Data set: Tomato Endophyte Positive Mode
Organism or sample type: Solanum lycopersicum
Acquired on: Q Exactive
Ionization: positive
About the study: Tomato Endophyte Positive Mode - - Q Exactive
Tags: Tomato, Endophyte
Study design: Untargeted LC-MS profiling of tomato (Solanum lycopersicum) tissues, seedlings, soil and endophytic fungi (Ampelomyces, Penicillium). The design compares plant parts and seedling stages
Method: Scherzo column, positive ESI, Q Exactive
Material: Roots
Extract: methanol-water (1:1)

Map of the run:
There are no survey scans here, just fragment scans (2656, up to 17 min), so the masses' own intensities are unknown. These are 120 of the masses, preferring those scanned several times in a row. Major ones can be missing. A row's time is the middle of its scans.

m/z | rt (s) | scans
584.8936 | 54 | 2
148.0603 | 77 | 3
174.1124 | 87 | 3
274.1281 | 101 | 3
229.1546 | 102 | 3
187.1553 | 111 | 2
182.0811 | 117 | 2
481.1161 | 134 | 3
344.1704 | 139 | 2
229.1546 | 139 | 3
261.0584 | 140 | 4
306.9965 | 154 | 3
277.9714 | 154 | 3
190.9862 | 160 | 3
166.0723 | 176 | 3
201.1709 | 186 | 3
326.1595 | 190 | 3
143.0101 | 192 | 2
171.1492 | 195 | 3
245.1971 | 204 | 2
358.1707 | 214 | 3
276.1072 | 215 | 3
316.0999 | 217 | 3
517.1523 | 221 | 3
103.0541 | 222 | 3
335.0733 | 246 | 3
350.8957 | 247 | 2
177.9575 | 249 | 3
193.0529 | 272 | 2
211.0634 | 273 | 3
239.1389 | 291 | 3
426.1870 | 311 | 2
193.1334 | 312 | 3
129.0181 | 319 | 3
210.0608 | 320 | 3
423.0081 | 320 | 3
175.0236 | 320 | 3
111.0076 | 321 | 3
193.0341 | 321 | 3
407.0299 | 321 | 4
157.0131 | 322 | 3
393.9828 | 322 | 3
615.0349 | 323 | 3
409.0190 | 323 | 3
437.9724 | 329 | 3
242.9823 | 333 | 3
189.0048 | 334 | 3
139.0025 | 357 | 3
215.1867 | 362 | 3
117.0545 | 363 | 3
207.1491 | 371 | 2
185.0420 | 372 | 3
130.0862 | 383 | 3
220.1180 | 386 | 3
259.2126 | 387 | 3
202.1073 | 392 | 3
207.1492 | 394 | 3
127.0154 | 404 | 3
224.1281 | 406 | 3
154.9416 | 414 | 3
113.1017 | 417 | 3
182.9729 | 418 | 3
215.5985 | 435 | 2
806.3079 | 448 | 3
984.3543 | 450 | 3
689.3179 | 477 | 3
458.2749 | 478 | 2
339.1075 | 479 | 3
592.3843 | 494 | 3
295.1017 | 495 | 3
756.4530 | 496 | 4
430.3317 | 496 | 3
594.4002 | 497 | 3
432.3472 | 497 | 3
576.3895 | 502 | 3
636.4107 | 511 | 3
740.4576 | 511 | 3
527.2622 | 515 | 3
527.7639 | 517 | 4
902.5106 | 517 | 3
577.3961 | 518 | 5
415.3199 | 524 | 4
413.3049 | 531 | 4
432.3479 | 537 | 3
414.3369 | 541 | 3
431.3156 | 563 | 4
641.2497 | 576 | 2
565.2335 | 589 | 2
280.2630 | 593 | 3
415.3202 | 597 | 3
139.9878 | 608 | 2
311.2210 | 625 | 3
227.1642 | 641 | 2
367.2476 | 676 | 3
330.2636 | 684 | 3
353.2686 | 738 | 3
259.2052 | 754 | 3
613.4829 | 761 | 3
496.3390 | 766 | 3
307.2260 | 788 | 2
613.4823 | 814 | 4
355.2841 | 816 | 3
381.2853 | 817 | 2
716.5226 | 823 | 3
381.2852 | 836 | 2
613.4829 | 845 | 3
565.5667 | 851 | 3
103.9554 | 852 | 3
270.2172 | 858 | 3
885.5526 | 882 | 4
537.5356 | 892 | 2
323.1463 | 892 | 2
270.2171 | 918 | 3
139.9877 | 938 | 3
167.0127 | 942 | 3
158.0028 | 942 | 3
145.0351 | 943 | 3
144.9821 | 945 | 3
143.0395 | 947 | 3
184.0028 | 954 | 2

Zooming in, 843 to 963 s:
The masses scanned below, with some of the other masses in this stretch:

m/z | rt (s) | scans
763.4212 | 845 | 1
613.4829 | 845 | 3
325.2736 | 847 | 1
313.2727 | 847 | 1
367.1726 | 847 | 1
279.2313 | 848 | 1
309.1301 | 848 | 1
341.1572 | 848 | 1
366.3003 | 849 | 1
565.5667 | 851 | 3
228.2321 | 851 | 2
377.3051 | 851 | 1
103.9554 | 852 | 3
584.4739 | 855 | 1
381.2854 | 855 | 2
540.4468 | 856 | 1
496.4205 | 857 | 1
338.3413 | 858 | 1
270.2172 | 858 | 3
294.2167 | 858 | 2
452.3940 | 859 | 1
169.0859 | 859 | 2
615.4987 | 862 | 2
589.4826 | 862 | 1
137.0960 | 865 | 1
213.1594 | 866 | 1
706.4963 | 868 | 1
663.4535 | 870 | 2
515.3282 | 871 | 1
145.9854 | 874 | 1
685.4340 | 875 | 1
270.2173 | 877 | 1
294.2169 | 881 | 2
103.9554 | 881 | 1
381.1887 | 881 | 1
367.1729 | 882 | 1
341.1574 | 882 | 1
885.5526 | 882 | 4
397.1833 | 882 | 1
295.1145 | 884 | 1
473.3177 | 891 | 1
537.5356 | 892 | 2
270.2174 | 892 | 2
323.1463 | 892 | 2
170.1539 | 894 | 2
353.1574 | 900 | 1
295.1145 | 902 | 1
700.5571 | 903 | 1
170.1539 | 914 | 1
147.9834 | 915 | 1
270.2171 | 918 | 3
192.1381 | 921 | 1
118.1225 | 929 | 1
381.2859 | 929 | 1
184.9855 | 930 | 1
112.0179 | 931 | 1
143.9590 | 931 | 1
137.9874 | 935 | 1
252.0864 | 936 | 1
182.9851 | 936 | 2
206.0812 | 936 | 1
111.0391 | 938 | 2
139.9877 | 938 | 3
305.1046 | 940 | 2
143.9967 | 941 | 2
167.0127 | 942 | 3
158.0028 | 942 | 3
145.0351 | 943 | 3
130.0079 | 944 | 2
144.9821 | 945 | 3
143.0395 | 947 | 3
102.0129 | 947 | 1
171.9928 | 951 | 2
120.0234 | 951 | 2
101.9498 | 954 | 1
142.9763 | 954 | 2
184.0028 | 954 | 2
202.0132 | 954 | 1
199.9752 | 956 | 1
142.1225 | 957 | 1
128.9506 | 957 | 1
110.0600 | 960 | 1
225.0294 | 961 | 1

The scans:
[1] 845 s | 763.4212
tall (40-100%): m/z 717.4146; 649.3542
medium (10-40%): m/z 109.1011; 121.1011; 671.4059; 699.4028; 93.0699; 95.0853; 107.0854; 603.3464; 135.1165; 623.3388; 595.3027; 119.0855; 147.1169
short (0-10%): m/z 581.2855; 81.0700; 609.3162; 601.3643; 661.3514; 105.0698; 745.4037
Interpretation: Precursor loses CH2O2 to 717.4146. Low-mass fragments fit 147.1169 C11H15+, 135.1165 C10H15+, 121.1011 C9H13+, 119.0855 C9H11+, 109.1011 C8H13+, 107.0854 C8H11+, 105.0698 C8H9+, 95.0853 C7H11+, 93.0699 C7H9+, 81.0700 C6H9+.

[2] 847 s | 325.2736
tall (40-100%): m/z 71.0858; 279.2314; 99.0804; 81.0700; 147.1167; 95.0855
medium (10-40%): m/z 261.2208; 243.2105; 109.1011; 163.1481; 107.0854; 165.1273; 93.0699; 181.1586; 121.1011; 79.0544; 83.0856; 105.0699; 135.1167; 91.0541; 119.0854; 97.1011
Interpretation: C20H37O3+; most likely C20H36O3 as [M+H]+. No structure assigned. Confidence 0.84. Class: Fatty Acyls.
Annotated peaks:
  71.0858 C5H11+
  79.0544 C6H7+
  81.0700 C6H9+
  83.0856 C6H11+
  91.0541 C7H7+
  93.0699 C7H9+
  95.0855 C7H11+
  97.1011 C7H13+
  99.0804 C6H11O+
  105.0699 C8H9+
  107.0854 C8H11+
  109.1011 C8H13+
  119.0854 C9H11+
  121.1011 C9H13+
  135.1167 C10H15+
  147.1167 C11H15+
  163.1481 C12H19+
  165.1273 C11H17O+
  181.1586 C12H21O+
  243.2105 C18H27+
  261.2208 C18H29O+
  279.2314 C18H31O2+ (loss of C2H6O)

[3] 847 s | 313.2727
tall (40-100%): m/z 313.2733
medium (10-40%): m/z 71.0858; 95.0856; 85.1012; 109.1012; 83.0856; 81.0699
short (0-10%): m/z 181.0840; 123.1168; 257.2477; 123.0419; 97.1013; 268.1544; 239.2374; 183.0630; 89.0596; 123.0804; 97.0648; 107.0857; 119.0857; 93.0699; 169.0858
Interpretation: Probably MG 16:0, C19H38O4, as [M+H-H2O]+. Confidence 0.77.
Annotated peaks:
  71.0858 C5H11+
  81.0699 C6H9+
  83.0856 C6H11+
  85.1012 C6H13+
  93.0699 C7H9+
  95.0856 C7H11+
  97.0648 C6H9O+
  97.1013 C7H13+
  107.0857 C8H11+
  109.1012 C8H13+
  119.0857 C9H11+
  123.0804 C8H11O+
  123.1168 C9H15+
  239.2374 C16H31O+ (loss of C3H6O2)
  257.2477 C16H33O2+ (loss of C3H4O)
  313.2733 precursor

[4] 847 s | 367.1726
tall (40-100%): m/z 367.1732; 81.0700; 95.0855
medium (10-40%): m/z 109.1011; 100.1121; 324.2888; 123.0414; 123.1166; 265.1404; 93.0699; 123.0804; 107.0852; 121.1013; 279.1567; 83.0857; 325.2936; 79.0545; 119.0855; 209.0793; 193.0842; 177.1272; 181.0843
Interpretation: C17H28NaO7+; most likely C17H28O7 as [M+Na]+. No structure assigned. Confidence 0.72.
Annotated peaks:
  79.0545 C6H7+
  81.0700 C6H9+
  83.0857 C6H11+
  93.0699 C7H9+
  95.0855 C7H11+
  107.0852 C8H11+
  109.1011 C8H13+
  119.0855 C9H11+
  121.1013 C9H13+
  123.0414 C5H8NaO2+
  123.0804 C8H11O+
  123.1166 C9H15+
  177.1272 C12H17O+
  181.0843 C8H14NaO3+
  193.0842 C9H14NaO3+
  209.0793 C9H14NaO4+
  265.1404 C13H22NaO4+
  279.1567 C14H24NaO4+ (loss of C3H4O3)
  367.1732 precursor

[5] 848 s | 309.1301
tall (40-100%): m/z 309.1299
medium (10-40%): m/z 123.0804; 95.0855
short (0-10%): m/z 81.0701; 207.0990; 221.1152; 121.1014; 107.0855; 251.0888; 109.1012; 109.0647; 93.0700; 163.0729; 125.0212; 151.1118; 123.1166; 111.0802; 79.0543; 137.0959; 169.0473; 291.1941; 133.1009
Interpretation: Best ion formula, uncertain: C14H22NaO6+. This scan alone may not settle the call. Confidence 0.61.
Annotated peaks:
  79.0543 C6H7+
  81.0701 C6H9+
  93.0700 C7H9+
  95.0855 C7H11+
  107.0855 C8H11+
  109.0647 C7H9O+
  109.1012 C8H13+
  111.0802 C7H11O+
  121.1014 C9H13+
  123.0804 C8H11O+
  123.1166 C9H15+
  125.0212 C4H6NaO3+
  133.1009 C10H13+
  137.0959 C9H13O+
  151.1118 C10H15O+
  163.0729 C8H12NaO2+
  169.0473 C6H10NaO4+
  207.0990 C10H16NaO3+
  221.1152 C11H18NaO3+ (loss of C3H4O3)
  251.0888 C11H16NaO5+ (loss of C3H6O)
  309.1299 precursor

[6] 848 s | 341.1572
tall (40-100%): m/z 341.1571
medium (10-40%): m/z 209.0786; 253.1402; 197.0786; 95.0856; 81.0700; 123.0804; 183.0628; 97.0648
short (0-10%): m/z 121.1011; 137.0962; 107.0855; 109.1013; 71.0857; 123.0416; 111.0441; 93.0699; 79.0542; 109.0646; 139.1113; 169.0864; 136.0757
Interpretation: Best ion formula, uncertain: C15H26NaO7+. Confidence 0.60.
Annotated peaks:
  71.0857 C5H11+
  79.0542 C6H7+
  81.0700 C6H9+
  93.0699 C7H9+
  95.0856 C7H11+
  97.0648 C6H9O+
  107.0855 C8H11+
  109.0646 C7H9O+
  109.1013 C8H13+
  111.0441 C6H7O2+
  121.1011 C9H13+
  123.0416 C5H8NaO2+
  123.0804 C8H11O+
  137.0962 C9H13O+
  139.1113 C9H15O+
  169.0864 C9H13O3+
  183.0628 C7H12NaO4+
  197.0786 C8H14NaO4+
  209.0786 C9H14NaO4+
  253.1402 C12H22NaO4+ (loss of C3H4O3)
  341.1571 precursor

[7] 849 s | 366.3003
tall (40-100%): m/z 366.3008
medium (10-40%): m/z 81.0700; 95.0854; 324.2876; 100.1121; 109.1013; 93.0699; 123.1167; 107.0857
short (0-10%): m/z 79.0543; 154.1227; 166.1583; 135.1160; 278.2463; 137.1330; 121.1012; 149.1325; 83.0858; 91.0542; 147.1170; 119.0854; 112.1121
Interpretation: A weak lead: FA 20:2 amide of glycine, C22H39NO3, [M+H]+. Confidence 0.50.
Annotated peaks:
  79.0543 C6H7+
  81.0700 C6H9+
  83.0858 C6H11+
  91.0542 C7H7+
  93.0699 C7H9+
  95.0854 C7H11+
  100.1121 C6H14N+
  107.0857 C8H11+
  109.1013 C8H13+
  112.1121 C7H14N+
  119.0854 C9H11+
  121.1012 C9H13+
  123.1167 C9H15+
  135.1160 C10H15+
  137.1330 C10H17+
  147.1170 C11H15+
  149.1325 C11H17+
  154.1227 C9H16NO+
  166.1583 C11H20N+
  366.3008 precursor

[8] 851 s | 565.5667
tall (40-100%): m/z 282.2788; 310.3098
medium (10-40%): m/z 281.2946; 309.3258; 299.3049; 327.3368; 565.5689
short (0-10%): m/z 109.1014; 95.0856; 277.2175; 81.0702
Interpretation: Likely N-[2-(hexadecanoylamino)ethyl]octadecanamide, CCCCCCCCCCCCCCCCCC(=O)NCCNC(=O)CCCCCCCCCCCCCCC or a close isomer (C36H72N2O2, [M+H]+). Confidence 0.73. Class: Fatty Acyls.
Annotated peaks:
  281.2946 C18H37N2+
  282.2788 C18H36NO+
  299.3049 C18H39N2O+
  309.3258 C20H41N2+
  310.3098 C20H40NO+
  327.3368 C20H43N2O+
  565.5689 precursor

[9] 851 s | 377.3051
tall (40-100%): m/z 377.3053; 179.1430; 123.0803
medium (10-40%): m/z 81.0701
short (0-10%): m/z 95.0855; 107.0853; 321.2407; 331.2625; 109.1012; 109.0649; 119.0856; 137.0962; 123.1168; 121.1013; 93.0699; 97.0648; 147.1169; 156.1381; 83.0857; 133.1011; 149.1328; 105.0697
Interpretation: C24H41O3+; most likely C24H40O3 as [M+H]+. No structure assigned. Confidence 0.87. Class: Fatty Acyls.
Chance of each structure for C24H40O3 [M+H]+:
  CCCCCc1oc(C=CCCCCCCCCC(=O)OCC)c(C)c1C (in silico): 16%
  none of these: 84%
Annotated peaks:
  81.0701 C6H9+
  83.0857 C6H11+
  93.0699 C7H9+
  95.0855 C7H11+
  97.0648 C6H9O+
  105.0697 C8H9+
  107.0853 C8H11+
  109.0649 C7H9O+
  109.1012 C8H13+
  119.0856 C9H11+
  121.1013 C9H13+
  123.0803 C8H11O+
  123.1168 C9H15+
  133.1011 C10H13+
  137.0962 C9H13O+
  147.1169 C11H15+
  149.1328 C11H17+
  179.1430 C12H19O+
  331.2625 C22H35O2+ (loss of C2H6O)
  377.3053 precursor

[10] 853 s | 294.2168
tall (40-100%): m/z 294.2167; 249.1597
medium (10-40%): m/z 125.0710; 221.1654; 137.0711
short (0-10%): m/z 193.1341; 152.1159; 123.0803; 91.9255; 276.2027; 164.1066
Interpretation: Precursor loses C2H7N to 249.1597. Formula candidates: C16H28N3O2+, score 0.86. The first would be C16H27N3O2 as [M+H]+. If C16H28N3O2+: fragments: 249.1597 C14H21N2O2+, 221.1654 C13H21N2O+, 193.1341 C11H17N2O+, 137.0711 C7H9N2O+, 125.0710 C6H9N2O+.

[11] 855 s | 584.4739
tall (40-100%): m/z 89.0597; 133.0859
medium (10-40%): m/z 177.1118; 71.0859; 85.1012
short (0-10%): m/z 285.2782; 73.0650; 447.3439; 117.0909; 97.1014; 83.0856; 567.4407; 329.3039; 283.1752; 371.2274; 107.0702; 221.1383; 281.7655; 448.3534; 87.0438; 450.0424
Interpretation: Tentatively CCCCCCCCCCCCCCOCCOCCOCCOCCOCCOCCOCCOCCO or a related isomer (C30H62O9, [M+NH4]+). Confidence 0.57. Class: Organooxygen compounds.
Annotated peaks:
  71.0859 C5H11+
  73.0650 C4H9O+
  83.0856 C6H11+
  85.1012 C6H13+
  89.0597 C4H9O2+
  97.1014 C7H13+
  117.0909 C6H13O2+
  133.0859 C6H13O3+
  177.1118 C8H17O4+
  285.2782 C18H37O2+

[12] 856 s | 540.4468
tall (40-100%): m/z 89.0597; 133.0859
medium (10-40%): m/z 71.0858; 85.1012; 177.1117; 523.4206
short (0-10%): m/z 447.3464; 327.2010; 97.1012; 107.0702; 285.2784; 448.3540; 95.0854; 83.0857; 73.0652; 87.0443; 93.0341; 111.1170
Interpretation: Tentatively CCCCCCCCCCCCCCOCCOCCOCCOCCOCCOCCOCCO or a related isomer (C28H58O8, [M+NH4]+). Confidence 0.52. Class: Organooxygen compounds.
Annotated peaks:
  71.0858 C5H11+
  85.1012 C6H13+
  327.2010 C14H31O8+
  523.4206 C28H59O8+ (loss of NH3)

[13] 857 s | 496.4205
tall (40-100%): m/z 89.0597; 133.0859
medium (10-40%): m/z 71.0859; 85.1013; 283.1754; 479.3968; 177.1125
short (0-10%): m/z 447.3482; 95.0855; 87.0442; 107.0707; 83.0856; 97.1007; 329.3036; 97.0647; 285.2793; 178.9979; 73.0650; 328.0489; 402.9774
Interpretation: Tentatively 3,6,9,12,15,18-Hexaoxadotriacontan-1-ol, CCCCCCCCCCCCCCOCCOCCOCCOCCOCCOCCO or a related isomer (C26H54O7, [M+NH4]+). Confidence 0.57. Class: Organooxygen compounds.
Annotated peaks:
  71.0859 C5H11+
  85.1013 C6H13+
  87.0442 C4H7O2+
  95.0855 C7H11+
  107.0707 C4H11O3+
  283.1754 C12H27O7+
  479.3968 C26H55O7+ (loss of NH3)

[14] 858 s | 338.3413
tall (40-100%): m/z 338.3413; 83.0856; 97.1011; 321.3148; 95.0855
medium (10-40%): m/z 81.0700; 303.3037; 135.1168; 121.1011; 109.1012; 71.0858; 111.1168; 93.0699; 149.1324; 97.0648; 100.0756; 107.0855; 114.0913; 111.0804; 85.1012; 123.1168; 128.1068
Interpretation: C22H44NO+; most likely C22H43NO as [M+H]+. No structure assigned. Confidence 0.98. Class: Fatty Acyls.
Annotated peaks:
  71.0858 C5H11+
  81.0700 C6H9+
  83.0856 C6H11+
  85.1012 C6H13+
  93.0699 C7H9+
  95.0855 C7H11+
  97.0648 C6H9O+
  97.1011 C7H13+
  100.0756 C5H10NO+
  107.0855 C8H11+
  109.1012 C8H13+
  111.0804 C7H11O+
  111.1168 C8H15+
  114.0913 C6H12NO+
  121.1011 C9H13+
  123.1168 C9H15+
  128.1068 C7H14NO+
  135.1168 C10H15+
  149.1324 C11H17+
  303.3037 C22H39+ (loss of H2O + NH3)
  321.3148 C22H41O+ (loss of NH3)
  338.3413 precursor

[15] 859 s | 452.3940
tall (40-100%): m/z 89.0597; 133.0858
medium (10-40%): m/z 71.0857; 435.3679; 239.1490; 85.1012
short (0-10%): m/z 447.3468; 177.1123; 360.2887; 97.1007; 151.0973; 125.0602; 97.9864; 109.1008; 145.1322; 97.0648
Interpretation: Likely CCCCCCCCCCCCCCOCCOCCOCCOCCOCCO or a close isomer (C24H50O6, [M+NH4]+). Confidence 0.72. Class: Organooxygen compounds.
Annotated peaks:
  71.0857 C5H11+
  85.1012 C6H13+
  97.1007 C7H13+
  239.1490 C10H23O6+
  435.3679 C24H51O6+ (loss of NH3)

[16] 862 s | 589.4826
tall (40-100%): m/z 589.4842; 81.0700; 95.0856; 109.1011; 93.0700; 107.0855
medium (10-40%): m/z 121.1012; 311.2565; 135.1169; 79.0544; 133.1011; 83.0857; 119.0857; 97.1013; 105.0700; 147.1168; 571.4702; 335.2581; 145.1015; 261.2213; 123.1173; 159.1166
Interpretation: Best ion formula, uncertain: C37H65O5+. This scan alone may not settle the call. Confidence 0.82.
Annotated peaks:
  79.0544 C6H7+
  81.0700 C6H9+
  83.0857 C6H11+
  93.0700 C7H9+
  95.0856 C7H11+
  97.1013 C7H13+
  105.0700 C8H9+
  107.0855 C8H11+
  109.1011 C8H13+
  119.0857 C9H11+
  121.1012 C9H13+
  123.1173 C9H15+
  133.1011 C10H13+
  135.1169 C10H15+
  145.1015 C11H13+
  147.1168 C11H15+
  159.1166 C12H15+
  261.2213 C18H29O+
  311.2565 C19H35O3+
  335.2581 C21H35O3+
  571.4702 C37H63O4+ (loss of H2O)
  589.4842 precursor

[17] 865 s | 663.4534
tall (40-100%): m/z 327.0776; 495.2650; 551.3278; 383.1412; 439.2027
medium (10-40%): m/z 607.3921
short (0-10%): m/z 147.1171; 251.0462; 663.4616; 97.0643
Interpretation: Precursor loses C4H8 to 607.3921. Low-mass fragments fit 147.1171 C11H15+. Formula candidates: C42H64O4P+, score 0.47.

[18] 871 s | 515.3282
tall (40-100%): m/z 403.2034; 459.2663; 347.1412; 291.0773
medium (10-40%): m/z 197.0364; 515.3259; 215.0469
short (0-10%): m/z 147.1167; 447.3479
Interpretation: C31H48O4P+; most likely C31H47O4P as [M+H]+. No structure assigned. Confidence 0.83.
Annotated peaks:
  197.0364 C9H10O3P+
  215.0469 C9H12O4P+
  291.0773 C15H16O4P+
  347.1412 C19H24O4P+
  403.2034 C23H32O4P+
  459.2663 C27H40O4P+ (loss of C4H8)
  515.3259 precursor

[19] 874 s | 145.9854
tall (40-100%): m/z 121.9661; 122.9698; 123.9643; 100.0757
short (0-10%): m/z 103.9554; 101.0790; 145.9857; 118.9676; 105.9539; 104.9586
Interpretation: Reads as inorganic or metal-containing ion. Confidence 0.80.

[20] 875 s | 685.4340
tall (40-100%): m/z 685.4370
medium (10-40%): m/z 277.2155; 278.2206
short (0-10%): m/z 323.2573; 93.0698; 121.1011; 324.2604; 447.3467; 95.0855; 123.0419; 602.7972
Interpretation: Best ion formula, uncertain: C42H63NaO4P+. This ion alone may not settle the call.

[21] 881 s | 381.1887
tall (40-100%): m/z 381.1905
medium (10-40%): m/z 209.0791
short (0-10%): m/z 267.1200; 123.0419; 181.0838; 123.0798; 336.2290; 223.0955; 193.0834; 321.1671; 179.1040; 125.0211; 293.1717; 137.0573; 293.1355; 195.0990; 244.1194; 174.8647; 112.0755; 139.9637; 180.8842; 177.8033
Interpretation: Best ion formula, uncertain: C18H30NaO7+. This scan alone may not settle the call. Confidence 0.86.
Annotated peaks:
  123.0419 C5H8NaO2+
  123.0798 C8H11O+
  125.0211 C4H6NaO3+
  137.0573 C6H10NaO2+
  179.1040 C9H16NaO2+
  181.0838 C8H14NaO3+
  193.0834 C9H14NaO3+
  195.0990 C9H16NaO3+
  209.0791 C9H14NaO4+
  223.0955 C12H15O4+
  267.1200 C12H20NaO5+
  293.1355 C14H22NaO5+ (loss of C4H8O2)
  293.1717 C15H26NaO4+ (loss of C3H4O3)
  321.1671 C16H26NaO5+ (loss of C2H4O2)
  381.1905 precursor

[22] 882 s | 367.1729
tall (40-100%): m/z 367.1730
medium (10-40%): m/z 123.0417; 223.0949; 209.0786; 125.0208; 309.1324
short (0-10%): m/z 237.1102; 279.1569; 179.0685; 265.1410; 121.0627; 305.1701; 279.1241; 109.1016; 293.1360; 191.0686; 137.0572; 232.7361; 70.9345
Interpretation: Best ion formula, uncertain: C17H28NaO7+. This scan alone may not settle the call. Confidence 0.69.
Annotated peaks:
  109.1016 C8H13+
  121.0627 C6H10NaO+
  123.0417 C5H8NaO2+
  125.0208 C4H6NaO3+
  137.0572 C6H10NaO2+
  179.0685 C8H12NaO3+
  191.0686 C9H12NaO3+
  209.0786 C9H14NaO4+
  223.0949 C10H16NaO4+
  237.1102 C11H18NaO4+
  265.1410 C13H22NaO4+
  279.1241 C15H19O5+
  279.1569 C14H24NaO4+ (loss of C3H4O3)
  293.1360 C14H22NaO5+ (loss of C3H6O2)
  367.1730 precursor

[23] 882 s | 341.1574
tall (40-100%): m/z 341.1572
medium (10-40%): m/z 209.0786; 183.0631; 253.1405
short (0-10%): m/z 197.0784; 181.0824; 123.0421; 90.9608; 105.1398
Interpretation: Best ion formula, uncertain: C15H26NaO7+. Confidence 0.60.
Annotated peaks:
  123.0421 C5H8NaO2+
  183.0631 C7H12NaO4+
  197.0784 C8H14NaO4+
  209.0786 C9H14NaO4+
  253.1405 C12H22NaO4+ (loss of C3H4O3)
  341.1572 precursor

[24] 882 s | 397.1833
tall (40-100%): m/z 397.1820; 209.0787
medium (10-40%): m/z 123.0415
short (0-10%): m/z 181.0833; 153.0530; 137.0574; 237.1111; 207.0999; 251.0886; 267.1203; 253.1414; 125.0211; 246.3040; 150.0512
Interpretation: Best ion formula, uncertain: C18H30NaO8+. Confidence 0.70.
Chance of each structure for C18H30O8 [M+Na]+:
  tetraethyl hexane-1,1,6,6-tetracarboxylate, CCOC(=O)C(CCCCC(C(=O)OCC)C(=O)OCC)C(=O)OCC: 13%
  none of these: 87%
Annotated peaks:
  123.0415 C5H8NaO2+
  125.0211 C4H6NaO3+
  137.0574 C6H10NaO2+
  153.0530 C6H10NaO3+
  181.0833 C8H14NaO3+
  207.0999 C10H16NaO3+
  209.0787 C9H14NaO4+
  237.1111 C13H17O4+
  251.0886 C11H16NaO5+
  253.1414 C12H22NaO4+
  267.1203 C12H20NaO5+
  397.1820 precursor

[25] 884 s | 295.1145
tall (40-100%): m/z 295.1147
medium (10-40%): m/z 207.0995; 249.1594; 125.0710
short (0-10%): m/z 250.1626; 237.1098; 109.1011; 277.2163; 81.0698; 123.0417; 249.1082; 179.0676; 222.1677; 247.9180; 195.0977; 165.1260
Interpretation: Best ion formula, uncertain: C13H20NaO6+. This spectrum alone may not be enough to confirm it.

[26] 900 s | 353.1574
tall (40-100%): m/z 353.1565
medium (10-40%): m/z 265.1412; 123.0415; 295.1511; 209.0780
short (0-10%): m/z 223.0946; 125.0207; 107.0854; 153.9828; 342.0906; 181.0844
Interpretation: Best ion formula, uncertain: C16H26NaO7+. This spectrum alone may not be enough to confirm it. Confidence 0.63.
Annotated peaks:
  107.0854 C8H11+
  123.0415 C5H8NaO2+
  125.0207 C4H6NaO3+
  181.0844 C8H14NaO3+
  209.0780 C9H14NaO4+
  223.0946 C10H16NaO4+
  265.1412 C13H22NaO4+ (loss of C3H4O3)
  295.1511 C14H24NaO5+ (loss of C2H2O2)
  353.1565 precursor

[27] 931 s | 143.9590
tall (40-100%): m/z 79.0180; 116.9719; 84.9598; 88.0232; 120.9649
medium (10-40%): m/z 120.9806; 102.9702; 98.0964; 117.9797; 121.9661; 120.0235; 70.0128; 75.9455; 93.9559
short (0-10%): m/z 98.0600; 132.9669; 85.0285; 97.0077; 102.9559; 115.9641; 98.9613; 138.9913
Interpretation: Reads as inorganic or metal-containing ion. Confidence 0.80.

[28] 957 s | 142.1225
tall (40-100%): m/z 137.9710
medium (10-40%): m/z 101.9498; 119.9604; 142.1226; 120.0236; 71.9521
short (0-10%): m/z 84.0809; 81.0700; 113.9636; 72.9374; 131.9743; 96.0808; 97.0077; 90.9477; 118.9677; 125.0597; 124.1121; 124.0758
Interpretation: Composition C8H16NO+; not identified further. Much of the strong signal is not assigned to this ion.

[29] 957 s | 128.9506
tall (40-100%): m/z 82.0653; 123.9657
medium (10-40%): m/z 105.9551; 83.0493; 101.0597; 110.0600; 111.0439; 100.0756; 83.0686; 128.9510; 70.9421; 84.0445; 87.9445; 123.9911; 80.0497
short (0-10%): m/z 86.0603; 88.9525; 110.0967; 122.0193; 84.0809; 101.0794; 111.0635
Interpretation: Unknown.

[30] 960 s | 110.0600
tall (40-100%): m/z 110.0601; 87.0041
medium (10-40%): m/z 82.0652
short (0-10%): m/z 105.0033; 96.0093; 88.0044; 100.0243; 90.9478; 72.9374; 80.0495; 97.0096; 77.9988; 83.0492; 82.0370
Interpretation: Composition C6H8NO+; not identified further. This ion alone may not settle the call.

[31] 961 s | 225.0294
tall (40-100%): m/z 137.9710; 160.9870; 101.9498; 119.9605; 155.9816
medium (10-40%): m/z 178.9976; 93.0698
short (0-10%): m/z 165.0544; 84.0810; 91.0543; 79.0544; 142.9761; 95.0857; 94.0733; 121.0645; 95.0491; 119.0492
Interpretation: Reads as inorganic or metal-containing ion. Confidence 0.80.

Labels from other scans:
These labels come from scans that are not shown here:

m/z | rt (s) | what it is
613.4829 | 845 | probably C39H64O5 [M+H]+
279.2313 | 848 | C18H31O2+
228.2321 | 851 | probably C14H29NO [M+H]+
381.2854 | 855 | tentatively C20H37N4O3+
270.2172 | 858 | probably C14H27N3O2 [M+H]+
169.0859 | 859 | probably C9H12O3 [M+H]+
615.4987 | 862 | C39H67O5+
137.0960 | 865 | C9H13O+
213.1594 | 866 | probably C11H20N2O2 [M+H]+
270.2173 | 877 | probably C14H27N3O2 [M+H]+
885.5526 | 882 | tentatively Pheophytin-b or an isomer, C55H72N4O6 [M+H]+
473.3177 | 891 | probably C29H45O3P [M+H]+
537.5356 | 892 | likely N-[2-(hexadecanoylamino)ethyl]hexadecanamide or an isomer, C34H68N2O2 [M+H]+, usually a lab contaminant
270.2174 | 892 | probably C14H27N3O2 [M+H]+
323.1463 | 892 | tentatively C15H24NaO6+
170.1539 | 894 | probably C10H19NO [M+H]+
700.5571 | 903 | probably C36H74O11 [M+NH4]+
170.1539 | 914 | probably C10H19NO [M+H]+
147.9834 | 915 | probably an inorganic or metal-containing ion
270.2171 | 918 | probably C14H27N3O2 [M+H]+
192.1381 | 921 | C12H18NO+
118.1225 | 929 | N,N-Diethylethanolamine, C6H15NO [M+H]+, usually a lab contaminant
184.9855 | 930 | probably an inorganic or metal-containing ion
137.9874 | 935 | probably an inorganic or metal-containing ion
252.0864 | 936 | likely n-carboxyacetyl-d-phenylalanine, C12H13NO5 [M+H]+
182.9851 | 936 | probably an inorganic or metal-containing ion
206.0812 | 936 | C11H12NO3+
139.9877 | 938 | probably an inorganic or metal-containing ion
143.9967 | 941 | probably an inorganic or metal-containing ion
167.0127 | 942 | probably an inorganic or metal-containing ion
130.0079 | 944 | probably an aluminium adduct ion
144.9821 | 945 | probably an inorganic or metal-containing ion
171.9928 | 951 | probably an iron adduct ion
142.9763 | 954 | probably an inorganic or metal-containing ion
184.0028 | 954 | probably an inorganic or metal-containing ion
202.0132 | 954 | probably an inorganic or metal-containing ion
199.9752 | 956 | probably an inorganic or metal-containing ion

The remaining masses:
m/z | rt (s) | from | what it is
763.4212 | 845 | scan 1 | unlabelled
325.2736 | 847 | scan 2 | probably C20H36O3 [M+H]+
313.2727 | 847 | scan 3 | likely MG 16:0, C19H38O4 [M+H-H2O]+
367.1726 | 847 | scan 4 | probably C17H28O7 [M+Na]+
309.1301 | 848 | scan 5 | tentatively C14H22NaO6+
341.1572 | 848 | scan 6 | tentatively C15H26NaO7+
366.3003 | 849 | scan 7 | tentatively FA 20:2 amide of glycine, C22H39NO3 [M+H]+
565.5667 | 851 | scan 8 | likely N-[2-(hexadecanoylamino)ethyl]octadecanamide or an isomer, C36H72N2O2 [M+H]+, usually a lab contaminant
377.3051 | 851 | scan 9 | probably C24H40O3 [M+H]+
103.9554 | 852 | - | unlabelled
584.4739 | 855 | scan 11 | tentatively CCCCCCCCCCCCCCOCCOCCOCCOCCOCCOCCOCCOCCO or an isomer, C30H62O9 [M+NH4]+, usually a lab contaminant
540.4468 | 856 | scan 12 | tentatively CCCCCCCCCCCCCCOCCOCCOCCOCCOCCOCCOCCO or an isomer, C28H58O8 [M+NH4]+, usually a lab contaminant
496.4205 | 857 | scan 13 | tentatively 3,6,9,12,15,18-Hexaoxadotriacontan-1-ol or an isomer, C26H54O7 [M+NH4]+, usually a lab contaminant
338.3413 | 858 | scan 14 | probably C22H43NO [M+H]+
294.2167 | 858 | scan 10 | unlabelled
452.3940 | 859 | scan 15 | likely CCCCCCCCCCCCCCOCCOCCOCCOCCOCCO or an isomer, C24H50O6 [M+NH4]+, usually a lab contaminant
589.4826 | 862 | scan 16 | tentatively C37H65O5+
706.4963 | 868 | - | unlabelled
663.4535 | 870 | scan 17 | unlabelled
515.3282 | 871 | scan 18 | probably C31H47O4P [M+H]+
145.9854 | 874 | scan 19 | probably an inorganic or metal-containing ion
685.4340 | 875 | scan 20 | tentatively C42H63NaO4P+
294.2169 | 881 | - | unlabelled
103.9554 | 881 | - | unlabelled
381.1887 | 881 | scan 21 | tentatively C18H30NaO7+
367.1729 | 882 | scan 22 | tentatively C17H28NaO7+
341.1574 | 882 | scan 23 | tentatively C15H26NaO7+
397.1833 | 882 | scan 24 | tentatively C18H30NaO8+
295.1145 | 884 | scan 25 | tentatively C13H20NaO6+
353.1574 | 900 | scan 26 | tentatively C16H26NaO7+
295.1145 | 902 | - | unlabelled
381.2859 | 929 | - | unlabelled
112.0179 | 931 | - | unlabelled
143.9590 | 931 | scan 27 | probably an inorganic or metal-containing ion
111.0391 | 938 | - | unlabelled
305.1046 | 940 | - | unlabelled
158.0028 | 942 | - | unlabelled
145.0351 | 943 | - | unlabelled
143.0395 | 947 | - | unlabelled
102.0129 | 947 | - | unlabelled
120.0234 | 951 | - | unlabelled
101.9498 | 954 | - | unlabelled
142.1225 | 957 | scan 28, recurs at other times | probably C8H16NO+ (the spectrum may be mixed) (perhaps background, or a peak's tail)
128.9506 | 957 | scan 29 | unlabelled
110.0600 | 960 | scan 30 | probably C6H8NO+
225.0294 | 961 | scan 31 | probably an inorganic or metal-containing ion